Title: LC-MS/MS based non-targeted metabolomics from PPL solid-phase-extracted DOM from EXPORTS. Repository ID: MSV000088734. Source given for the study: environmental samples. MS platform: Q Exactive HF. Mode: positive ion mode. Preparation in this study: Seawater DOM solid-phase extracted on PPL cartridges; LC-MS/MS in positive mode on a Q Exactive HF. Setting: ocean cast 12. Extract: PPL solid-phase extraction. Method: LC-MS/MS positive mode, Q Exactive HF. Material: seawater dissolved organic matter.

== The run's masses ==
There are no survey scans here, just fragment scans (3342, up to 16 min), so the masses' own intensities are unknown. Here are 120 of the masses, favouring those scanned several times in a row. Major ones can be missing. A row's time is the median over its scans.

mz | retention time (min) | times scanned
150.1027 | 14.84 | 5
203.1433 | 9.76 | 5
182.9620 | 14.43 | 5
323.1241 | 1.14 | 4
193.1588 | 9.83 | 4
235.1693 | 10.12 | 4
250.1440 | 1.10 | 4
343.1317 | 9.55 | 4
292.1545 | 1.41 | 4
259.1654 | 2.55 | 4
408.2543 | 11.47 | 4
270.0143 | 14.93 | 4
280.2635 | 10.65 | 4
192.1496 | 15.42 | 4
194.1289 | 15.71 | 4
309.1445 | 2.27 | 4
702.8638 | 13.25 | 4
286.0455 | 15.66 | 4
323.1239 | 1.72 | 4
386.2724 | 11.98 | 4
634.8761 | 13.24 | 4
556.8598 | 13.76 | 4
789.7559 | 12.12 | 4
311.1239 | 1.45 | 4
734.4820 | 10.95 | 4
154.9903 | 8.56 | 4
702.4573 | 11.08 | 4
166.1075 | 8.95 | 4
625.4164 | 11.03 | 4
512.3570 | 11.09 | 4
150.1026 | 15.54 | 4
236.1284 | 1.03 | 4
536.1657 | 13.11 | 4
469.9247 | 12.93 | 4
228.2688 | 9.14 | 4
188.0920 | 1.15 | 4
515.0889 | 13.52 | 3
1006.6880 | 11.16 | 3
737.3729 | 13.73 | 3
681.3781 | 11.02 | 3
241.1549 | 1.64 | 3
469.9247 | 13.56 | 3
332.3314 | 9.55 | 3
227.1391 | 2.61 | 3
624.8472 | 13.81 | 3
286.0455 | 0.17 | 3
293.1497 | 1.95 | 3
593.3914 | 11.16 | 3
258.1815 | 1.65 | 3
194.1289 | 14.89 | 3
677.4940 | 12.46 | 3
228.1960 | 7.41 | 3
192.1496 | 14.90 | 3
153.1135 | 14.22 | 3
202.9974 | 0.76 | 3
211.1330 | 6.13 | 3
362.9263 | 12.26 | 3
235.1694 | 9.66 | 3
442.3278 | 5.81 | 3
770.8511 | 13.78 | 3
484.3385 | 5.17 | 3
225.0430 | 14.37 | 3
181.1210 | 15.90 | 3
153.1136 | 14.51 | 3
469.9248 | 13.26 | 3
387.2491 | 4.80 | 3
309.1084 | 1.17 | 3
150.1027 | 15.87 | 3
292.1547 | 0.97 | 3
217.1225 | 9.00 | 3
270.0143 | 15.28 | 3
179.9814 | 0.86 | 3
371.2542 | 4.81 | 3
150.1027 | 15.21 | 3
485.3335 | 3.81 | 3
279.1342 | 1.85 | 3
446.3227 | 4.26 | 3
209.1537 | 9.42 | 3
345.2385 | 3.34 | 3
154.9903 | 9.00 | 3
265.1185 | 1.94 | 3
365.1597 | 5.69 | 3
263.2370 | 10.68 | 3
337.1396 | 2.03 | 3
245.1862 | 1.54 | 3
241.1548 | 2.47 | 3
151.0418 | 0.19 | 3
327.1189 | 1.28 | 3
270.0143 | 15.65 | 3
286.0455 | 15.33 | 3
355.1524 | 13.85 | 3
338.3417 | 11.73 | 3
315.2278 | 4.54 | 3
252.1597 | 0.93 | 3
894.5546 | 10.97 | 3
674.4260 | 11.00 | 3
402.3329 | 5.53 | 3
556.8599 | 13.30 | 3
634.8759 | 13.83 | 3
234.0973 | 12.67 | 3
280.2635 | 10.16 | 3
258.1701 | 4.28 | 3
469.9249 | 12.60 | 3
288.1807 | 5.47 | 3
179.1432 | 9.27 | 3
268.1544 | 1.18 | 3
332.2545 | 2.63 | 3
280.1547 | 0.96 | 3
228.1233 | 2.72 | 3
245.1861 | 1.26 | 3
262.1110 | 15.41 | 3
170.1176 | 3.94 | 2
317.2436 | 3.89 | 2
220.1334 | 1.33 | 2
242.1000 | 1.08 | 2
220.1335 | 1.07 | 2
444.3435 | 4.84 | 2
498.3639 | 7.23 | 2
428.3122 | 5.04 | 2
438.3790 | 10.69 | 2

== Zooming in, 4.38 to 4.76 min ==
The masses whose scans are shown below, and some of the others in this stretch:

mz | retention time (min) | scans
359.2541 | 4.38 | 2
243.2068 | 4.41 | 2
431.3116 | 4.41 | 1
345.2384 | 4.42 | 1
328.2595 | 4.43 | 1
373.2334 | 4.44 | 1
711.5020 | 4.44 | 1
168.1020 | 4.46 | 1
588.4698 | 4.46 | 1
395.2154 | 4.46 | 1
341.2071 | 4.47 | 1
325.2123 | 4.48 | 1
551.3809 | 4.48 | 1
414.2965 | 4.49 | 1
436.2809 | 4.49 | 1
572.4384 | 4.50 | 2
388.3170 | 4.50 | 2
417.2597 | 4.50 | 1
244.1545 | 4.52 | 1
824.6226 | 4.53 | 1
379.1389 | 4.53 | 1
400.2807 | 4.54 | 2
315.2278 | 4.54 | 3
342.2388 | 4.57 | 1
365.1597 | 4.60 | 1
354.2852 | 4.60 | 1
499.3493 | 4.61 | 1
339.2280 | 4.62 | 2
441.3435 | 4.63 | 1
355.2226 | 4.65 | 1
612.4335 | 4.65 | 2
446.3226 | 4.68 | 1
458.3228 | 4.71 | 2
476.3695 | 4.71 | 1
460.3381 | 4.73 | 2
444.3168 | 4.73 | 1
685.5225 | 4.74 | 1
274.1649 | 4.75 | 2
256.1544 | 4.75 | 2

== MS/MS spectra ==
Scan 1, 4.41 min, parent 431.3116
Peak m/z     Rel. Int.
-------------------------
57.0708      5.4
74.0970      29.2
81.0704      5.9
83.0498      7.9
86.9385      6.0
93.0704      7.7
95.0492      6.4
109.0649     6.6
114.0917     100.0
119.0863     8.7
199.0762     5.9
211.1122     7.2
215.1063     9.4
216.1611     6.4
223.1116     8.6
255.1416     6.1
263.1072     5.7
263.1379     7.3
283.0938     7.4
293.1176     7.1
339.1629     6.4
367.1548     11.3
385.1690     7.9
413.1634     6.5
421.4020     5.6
[2M+H]+ of C11H21NO3; a weak lead is 6-(pentanoylamino)hexanoic acid, CCCCC(=O)NCCCCCC(=O)O or something close to it. Estimated probability 0.50. Class: Fatty Acyls. Another ion of the same compound would help confirm this.
Fragment ions:
57.0708 = C4H9+
74.0970 = C4H12N+
81.0704 = C6H9+
83.0498 = C5H7O+
93.0704 = C7H9+
95.0492 = C6H7O+
109.0649 = C7H9O+
114.0917 = C6H12NO+
119.0863 = C9H11+
199.0762 = C13H11O2+
211.1122 = C15H15O+
216.1611 = C11H22NO3+
223.1116 = C16H15O+

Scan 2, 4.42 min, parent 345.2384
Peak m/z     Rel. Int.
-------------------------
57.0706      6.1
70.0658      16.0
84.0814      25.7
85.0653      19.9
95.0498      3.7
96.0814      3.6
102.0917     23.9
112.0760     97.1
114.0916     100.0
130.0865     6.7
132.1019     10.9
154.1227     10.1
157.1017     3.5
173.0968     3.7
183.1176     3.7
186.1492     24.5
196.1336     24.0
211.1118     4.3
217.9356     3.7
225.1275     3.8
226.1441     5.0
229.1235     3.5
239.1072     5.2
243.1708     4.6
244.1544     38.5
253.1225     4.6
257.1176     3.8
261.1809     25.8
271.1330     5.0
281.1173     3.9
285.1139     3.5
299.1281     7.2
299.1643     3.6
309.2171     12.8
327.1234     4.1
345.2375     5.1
Ion C17H33N2O5+, likely [M+H]+ of C17H32N2O5; structure open. Estimated probability 0.90.
Fragment ions:
57.0706 = C4H9+
70.0658 = C4H8N+
84.0814 = C5H10N+
85.0653 = C5H9O+
102.0917 = C5H12NO+
112.0760 = C6H10NO+
114.0916 = C6H12NO+
130.0865 = C6H12NO2+
132.1019 = C6H14NO2+
154.1227 = C9H16NO+ (loss of C8H17NO4)
186.1492 = C10H20NO2+ (loss of C7H13NO3)
196.1336 = C11H18NO2+ (loss of C6H15NO3)
226.1441 = C12H20NO3+ (loss of C5H13NO2)
243.1708 = C12H23N2O3+ (loss of C5H10O2)
244.1544 = C12H22NO4+ (loss of C5H11NO)
261.1809 = C12H25N2O4+ (loss of C5H8O)
345.2375 = C17H33N2O5+ (precursor)

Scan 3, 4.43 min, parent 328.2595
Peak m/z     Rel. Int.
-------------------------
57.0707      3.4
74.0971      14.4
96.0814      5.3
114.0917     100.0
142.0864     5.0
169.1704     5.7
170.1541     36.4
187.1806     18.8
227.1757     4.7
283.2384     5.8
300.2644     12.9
Ion C17H34N3O3+, likely [M+H]+ of C17H33N3O3; structure open. Estimated probability 0.92. Class: Carboxylic acids and derivatives.
Fragment ions:
74.0971 = C4H12N+
96.0814 = C6H10N+
114.0917 = C6H12NO+
142.0864 = C7H12NO2+ (loss of C10H22N2O)
169.1704 = C10H21N2+ (loss of C7H13NO3)
170.1541 = C10H20NO+ (loss of C7H14N2O2)
187.1806 = C10H23N2O+ (loss of C7H11NO2)
227.1757 = C12H23N2O2+ (loss of C5H11NO)
283.2384 = C16H31N2O2+ (loss of CH3NO)

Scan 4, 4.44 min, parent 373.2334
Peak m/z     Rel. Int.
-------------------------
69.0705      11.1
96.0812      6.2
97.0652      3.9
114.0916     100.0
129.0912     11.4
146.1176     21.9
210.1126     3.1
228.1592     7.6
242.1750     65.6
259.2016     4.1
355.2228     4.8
Ion C18H33N2O6+, likely [M+H]+ of C18H32N2O6; structure open. Estimated probability 1.00. Class: Fatty Acyls.
Ranked candidates for C18H32N2O6 [M+H]+:
18% COC(=O)CCCCCNC(=O)CCCCCNC(=O)CCCC(=O)O (in silico)
82% none of these
Fragment ions:
69.0705 = C5H9+
96.0812 = C6H10N+
114.0916 = C6H12NO+
129.0912 = C7H13O2+
146.1176 = C7H16NO2+
228.1592 = C12H22NO3+ (loss of C6H11NO3)
242.1750 = C13H24NO3+ (loss of C5H9NO3)
259.2016 = C13H27N2O3+ (loss of C5H6O3)
355.2228 = C18H31N2O5+ (loss of H2O)

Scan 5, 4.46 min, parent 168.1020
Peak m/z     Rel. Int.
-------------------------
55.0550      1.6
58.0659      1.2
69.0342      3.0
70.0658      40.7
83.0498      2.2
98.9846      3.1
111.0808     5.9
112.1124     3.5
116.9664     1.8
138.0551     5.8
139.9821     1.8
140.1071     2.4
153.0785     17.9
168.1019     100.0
The ion is C9H14NO2+. Estimated probability 0.99.
Fragment ions:
55.0550 = C4H7+ (loss of C5H7NO2)
69.0342 = C4H5O+ (loss of C5H9NO)
70.0658 = C4H8N+ (loss of C5H6O2)
83.0498 = C5H7O+ (loss of C4H7NO)
111.0808 = C7H11O+ (loss of C2H3NO)
112.1124 = C7H14N+ (loss of C2O2)
138.0551 = C7H8NO2+ (loss of C2H6)
140.1071 = C8H14NO+ (loss of CO)
153.0785 = C8H11NO2+•
168.1019 = C9H14NO2+ (precursor)

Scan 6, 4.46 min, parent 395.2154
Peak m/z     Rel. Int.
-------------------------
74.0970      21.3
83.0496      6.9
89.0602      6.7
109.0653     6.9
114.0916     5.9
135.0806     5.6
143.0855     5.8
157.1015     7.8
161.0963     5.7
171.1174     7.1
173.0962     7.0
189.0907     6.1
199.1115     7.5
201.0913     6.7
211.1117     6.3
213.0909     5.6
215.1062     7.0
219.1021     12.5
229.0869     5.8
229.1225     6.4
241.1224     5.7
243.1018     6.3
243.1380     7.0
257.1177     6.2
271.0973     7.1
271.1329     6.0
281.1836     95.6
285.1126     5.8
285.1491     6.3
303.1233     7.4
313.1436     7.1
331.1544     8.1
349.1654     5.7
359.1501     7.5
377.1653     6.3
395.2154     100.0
Elutes with scan 4, and together they fit one molecule, C18H32N2O6, as [M+H]+ there and [M+Na]+ here. The ion is then C18H32N2NaO6+.
Fragment ions:
74.0970 = C4H12N+
83.0496 = C5H7O+
89.0602 = C4H9O2+
109.0653 = C7H9O+
114.0916 = C6H12NO+
135.0806 = C9H11O+
143.0855 = C11H11+
157.1015 = C12H13+
161.0963 = C11H13O+
171.1174 = C13H15+
173.0962 = C12H13O+
189.0907 = C12H13O2+
199.1115 = C14H15O+
201.0913 = C13H13O2+
211.1117 = C15H15O+
213.0909 = C14H13O2+
229.1225 = C15H17O2+
241.1224 = C16H17O2+
243.1018 = C15H15O3+
243.1380 = C16H19O2+
257.1177 = C16H17O3+
271.1329 = C17H19O3+
281.1836 = C13H26N2NaO3+ (loss of C5H6O3)
395.2154 = C18H32N2NaO6+ (precursor)

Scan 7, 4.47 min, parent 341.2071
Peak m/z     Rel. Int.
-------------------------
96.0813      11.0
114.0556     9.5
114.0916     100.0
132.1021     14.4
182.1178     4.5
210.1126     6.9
Ion C17H29N2O5+, likely [M+H]+ of C17H28N2O5; structure open. Estimated probability 0.88.
Ranked candidates for C17H28N2O5 [M+H]+:
14% CC1CC(=O)N(CCCCCC(=O)NCCCCCC(=O)O)C1=O (in silico)
86% none of these
Fragment ions:
96.0813 = C6H10N+
114.0556 = C5H8NO2+
114.0916 = C6H12NO+
132.1021 = C6H14NO2+
182.1178 = C10H16NO2+ (loss of C7H13NO3)
210.1126 = C11H16NO3+ (loss of C6H13NO2)

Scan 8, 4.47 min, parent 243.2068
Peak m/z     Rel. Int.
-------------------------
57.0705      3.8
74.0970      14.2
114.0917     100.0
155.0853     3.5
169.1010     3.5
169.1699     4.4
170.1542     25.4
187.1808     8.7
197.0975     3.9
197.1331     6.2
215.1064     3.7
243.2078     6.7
Ion C13H27N2O2+, likely [M+H]+ of C13H26N2O2; structure open. Estimated probability 0.96.
Fragment ions:
74.0970 = C4H12N+ (loss of C9H15NO2)
114.0917 = C6H12NO+ (loss of C7H15NO)
169.1699 = C10H21N2+ (loss of C3H6O2)
170.1542 = C10H20NO+ (loss of C3H7NO)
187.1808 = C10H23N2O+ (loss of C3H4O)
243.2078 = C13H27N2O2+ (precursor)

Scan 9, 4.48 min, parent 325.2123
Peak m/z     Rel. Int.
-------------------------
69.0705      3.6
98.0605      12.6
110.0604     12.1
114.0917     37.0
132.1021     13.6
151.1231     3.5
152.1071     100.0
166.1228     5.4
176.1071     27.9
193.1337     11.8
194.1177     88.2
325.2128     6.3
The ion is C17H29N2O4+. Estimated probability 0.99.
Fragment ions:
98.0605 = C5H8NO+
110.0604 = C6H8NO+
114.0917 = C6H12NO+
132.1021 = C6H14NO2+ (loss of C11H15NO2)
152.1071 = C9H14NO+ (loss of C8H15NO3)
166.1228 = C10H16NO+ (loss of C7H13NO3)
176.1071 = C11H14NO+ (loss of C6H15NO3)
193.1337 = C11H17N2O+ (loss of C6H12O3)
194.1177 = C11H16NO2+ (loss of C6H13NO2)
325.2128 = C17H29N2O4+ (precursor)

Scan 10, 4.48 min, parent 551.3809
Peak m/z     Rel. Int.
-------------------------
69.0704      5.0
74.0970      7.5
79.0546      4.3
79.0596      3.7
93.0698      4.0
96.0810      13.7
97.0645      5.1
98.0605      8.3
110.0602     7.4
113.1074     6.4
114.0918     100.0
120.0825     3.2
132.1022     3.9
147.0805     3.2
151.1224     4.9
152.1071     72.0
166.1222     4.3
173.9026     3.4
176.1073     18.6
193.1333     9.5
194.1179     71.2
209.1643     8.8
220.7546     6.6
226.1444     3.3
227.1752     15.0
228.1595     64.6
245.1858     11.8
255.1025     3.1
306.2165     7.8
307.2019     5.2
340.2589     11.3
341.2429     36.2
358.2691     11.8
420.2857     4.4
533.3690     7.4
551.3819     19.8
Low-mass fragments fit 152.1071 C9H14NO+, 114.0918 C6H12NO+, 113.1074 C6H13N2+, 110.0602 C6H8NO+, 98.0605 C5H8NO+, 96.0810 C6H10N+, 74.0970 C4H12N+, 69.0704 C5H9+. No formula scored well. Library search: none.

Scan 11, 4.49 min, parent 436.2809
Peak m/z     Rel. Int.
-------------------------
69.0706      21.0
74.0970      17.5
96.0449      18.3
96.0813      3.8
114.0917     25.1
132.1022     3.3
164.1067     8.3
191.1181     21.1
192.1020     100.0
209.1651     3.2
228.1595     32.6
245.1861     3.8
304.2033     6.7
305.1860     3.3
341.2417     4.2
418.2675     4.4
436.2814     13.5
Ion C23H38N3O5+, likely [M+H]+ of C23H37N3O5; structure open. Estimated probability 0.88. Class: Fatty Acyls.
Fragment ions:
69.0706 = C5H9+
74.0970 = C4H12N+
96.0449 = C5H6NO+
114.0917 = C6H12NO+
164.1067 = C10H14NO+
191.1181 = C11H15N2O+
192.1020 = C11H14NO2+
228.1595 = C12H22NO3+
304.2033 = C17H26N3O2+ (loss of C6H12O3)
436.2814 = C23H38N3O5+ (precursor)

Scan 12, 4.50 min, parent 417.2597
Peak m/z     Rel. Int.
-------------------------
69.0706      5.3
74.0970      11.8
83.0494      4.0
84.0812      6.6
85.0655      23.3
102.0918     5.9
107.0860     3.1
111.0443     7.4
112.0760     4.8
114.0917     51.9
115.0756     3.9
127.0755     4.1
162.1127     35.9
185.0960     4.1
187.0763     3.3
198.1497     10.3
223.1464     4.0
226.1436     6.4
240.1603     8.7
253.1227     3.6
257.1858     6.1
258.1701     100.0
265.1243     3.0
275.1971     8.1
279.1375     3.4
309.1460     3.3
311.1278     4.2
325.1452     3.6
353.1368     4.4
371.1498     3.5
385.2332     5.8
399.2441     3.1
The ion is C20H37N2O7+. Estimated probability 0.96.
Fragment ions:
69.0706 = C5H9+
74.0970 = C4H12N+
83.0494 = C5H7O+
84.0812 = C5H10N+
85.0655 = C5H9O+
102.0918 = C5H12NO+
111.0443 = C6H7O2+
112.0760 = C6H10NO+
114.0917 = C6H12NO+
127.0755 = C7H11O2+
162.1127 = C7H16NO3+
185.0960 = C13H13O+
198.1497 = C11H20NO2+
226.1436 = C12H20NO3+ (loss of C8H17NO4)
240.1603 = C13H22NO3+ (loss of C7H15NO4)
258.1701 = C13H24NO4+ (loss of C7H13NO3)
275.1971 = C13H27N2O4+ (loss of C7H10O3)

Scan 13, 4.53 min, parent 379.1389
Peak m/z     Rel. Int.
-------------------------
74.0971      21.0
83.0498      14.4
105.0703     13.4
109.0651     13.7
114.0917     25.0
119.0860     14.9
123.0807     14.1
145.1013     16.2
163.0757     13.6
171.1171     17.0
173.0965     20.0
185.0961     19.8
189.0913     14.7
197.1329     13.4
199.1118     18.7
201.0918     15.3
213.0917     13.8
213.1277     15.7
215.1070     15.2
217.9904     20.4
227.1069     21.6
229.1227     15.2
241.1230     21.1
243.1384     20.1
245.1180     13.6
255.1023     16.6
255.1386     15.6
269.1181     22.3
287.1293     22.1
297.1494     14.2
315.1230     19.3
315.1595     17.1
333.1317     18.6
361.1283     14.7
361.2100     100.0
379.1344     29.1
Ion formula probably C19H23O8+. Estimated probability 0.81.
Fragment ions:
83.0498 = C5H7O+
105.0703 = C8H9+
109.0651 = C7H9O+
119.0860 = C9H11+
123.0807 = C8H11O+
145.1013 = C11H13+
163.0757 = C10H11O2+
171.1171 = C13H15+
173.0965 = C12H13O+
185.0961 = C13H13O+ (loss of C6H10O7)
189.0913 = C12H13O2+ (loss of C7H10O6)
197.1329 = C15H17+ (loss of C4H6O8)
199.1118 = C14H15O+ (loss of C5H8O7)
201.0918 = C13H13O2+ (loss of C6H10O6)
213.0917 = C14H13O2+ (loss of C5H10O6)
213.1277 = C15H17O+ (loss of C4H6O7)
215.1070 = C14H15O2+ (loss of C5H8O6)
227.1069 = C15H15O2+ (loss of C4H8O6)
229.1227 = C15H17O2+ (loss of C4H6O6)
241.1230 = C16H17O2+ (loss of C3H6O6)
243.1384 = C16H19O2+ (loss of C3H4O6)
245.1180 = C15H17O3+ (loss of C4H6O5)
255.1023 = C16H15O3+ (loss of C3H8O5)
255.1386 = C17H19O2+ (loss of C2H4O6)
269.1181 = C17H17O3+ (loss of C2H6O5)
287.1293 = C17H19O4+ (loss of C2H4O4)
315.1230 = C18H19O5+ (loss of CH2O2 + H2O)
361.1283 = C19H21O7+ (loss of H2O)

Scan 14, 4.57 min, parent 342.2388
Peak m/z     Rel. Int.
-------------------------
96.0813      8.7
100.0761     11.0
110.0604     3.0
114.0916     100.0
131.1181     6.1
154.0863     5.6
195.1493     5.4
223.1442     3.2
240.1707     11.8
Ion C17H32N3O4+, likely [M+H]+ of C17H31N3O4; structure open. Estimated probability 0.77.
Fragment ions:
96.0813 = C6H10N+
100.0761 = C5H10NO+
114.0916 = C6H12NO+
131.1181 = C6H15N2O+
154.0863 = C8H12NO2+ (loss of C9H20N2O2)
195.1493 = C11H19N2O+ (loss of C6H13NO3)
240.1707 = C12H22N3O2+ (loss of C5H10O2)

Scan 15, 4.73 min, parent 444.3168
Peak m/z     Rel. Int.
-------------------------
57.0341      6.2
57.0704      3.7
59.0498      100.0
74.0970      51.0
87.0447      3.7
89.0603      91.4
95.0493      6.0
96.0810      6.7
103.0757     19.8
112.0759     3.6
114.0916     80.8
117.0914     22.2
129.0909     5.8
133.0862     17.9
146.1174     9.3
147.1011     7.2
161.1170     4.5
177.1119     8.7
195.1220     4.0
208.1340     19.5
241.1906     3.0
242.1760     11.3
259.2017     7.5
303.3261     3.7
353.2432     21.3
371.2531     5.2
Ion formula probably C20H46NO9+. Estimated probability 0.52.
Fragment ions:
57.0341 = C3H5O+
59.0498 = C3H7O+
89.0603 = C4H9O2+
95.0493 = C6H7O+
103.0757 = C5H11O2+
117.0914 = C6H13O2+
129.0909 = C7H13O2+
133.0862 = C6H13O3+
147.1011 = C7H15O3+
161.1170 = C8H17O3+
177.1119 = C8H17O4+
208.1340 = C12H18NO2+
242.1760 = C13H24NO3+

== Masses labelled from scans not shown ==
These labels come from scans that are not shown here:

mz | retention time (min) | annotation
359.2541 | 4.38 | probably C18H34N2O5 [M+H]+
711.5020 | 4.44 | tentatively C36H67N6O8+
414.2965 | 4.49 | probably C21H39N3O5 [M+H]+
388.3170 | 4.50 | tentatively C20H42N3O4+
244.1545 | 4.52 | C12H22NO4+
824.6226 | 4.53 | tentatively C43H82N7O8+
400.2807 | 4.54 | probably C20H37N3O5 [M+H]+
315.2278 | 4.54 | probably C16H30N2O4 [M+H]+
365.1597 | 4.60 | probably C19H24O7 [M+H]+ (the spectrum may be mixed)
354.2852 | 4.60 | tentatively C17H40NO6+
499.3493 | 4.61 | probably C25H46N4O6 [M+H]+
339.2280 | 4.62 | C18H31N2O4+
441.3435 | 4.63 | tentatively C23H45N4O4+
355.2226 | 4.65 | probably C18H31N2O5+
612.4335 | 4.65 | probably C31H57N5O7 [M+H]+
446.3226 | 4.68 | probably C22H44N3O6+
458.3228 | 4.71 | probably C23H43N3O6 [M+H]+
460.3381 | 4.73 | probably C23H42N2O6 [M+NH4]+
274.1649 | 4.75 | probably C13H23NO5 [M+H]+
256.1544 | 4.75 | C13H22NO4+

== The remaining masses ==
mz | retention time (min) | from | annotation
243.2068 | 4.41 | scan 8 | probably C13H26N2O2 [M+H]+
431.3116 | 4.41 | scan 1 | tentatively 6-(pentanoylamino)hexanoic acid or an isomer, C11H21NO3 [2M+H]+
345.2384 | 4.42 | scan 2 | probably C17H32N2O5 [M+H]+
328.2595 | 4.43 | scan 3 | probably C17H33N3O3 [M+H]+
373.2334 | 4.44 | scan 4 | probably C18H32N2O6 [M+H]+
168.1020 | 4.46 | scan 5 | C9H14NO2+
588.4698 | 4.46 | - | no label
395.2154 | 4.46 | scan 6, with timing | probably [M+Na]+ of the molecule that gives 373.2334 (C18H32N2O6)
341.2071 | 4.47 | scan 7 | probably C17H28N2O5 [M+H]+
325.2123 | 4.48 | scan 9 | C17H29N2O4+
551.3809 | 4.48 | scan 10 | no label
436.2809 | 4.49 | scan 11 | probably C23H37N3O5 [M+H]+
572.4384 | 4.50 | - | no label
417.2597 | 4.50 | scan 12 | C20H37N2O7+
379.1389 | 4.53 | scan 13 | tentatively C19H23O8+
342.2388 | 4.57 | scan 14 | probably C17H31N3O4 [M+H]+
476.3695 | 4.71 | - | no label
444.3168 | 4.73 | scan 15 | tentatively C20H46NO9+
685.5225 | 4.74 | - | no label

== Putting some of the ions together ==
- At 4.44 min, 2 masses probably come from one molecule, C18H32N2O6: 373.2334 [M+H]+ and 395.2154 [M+Na]+.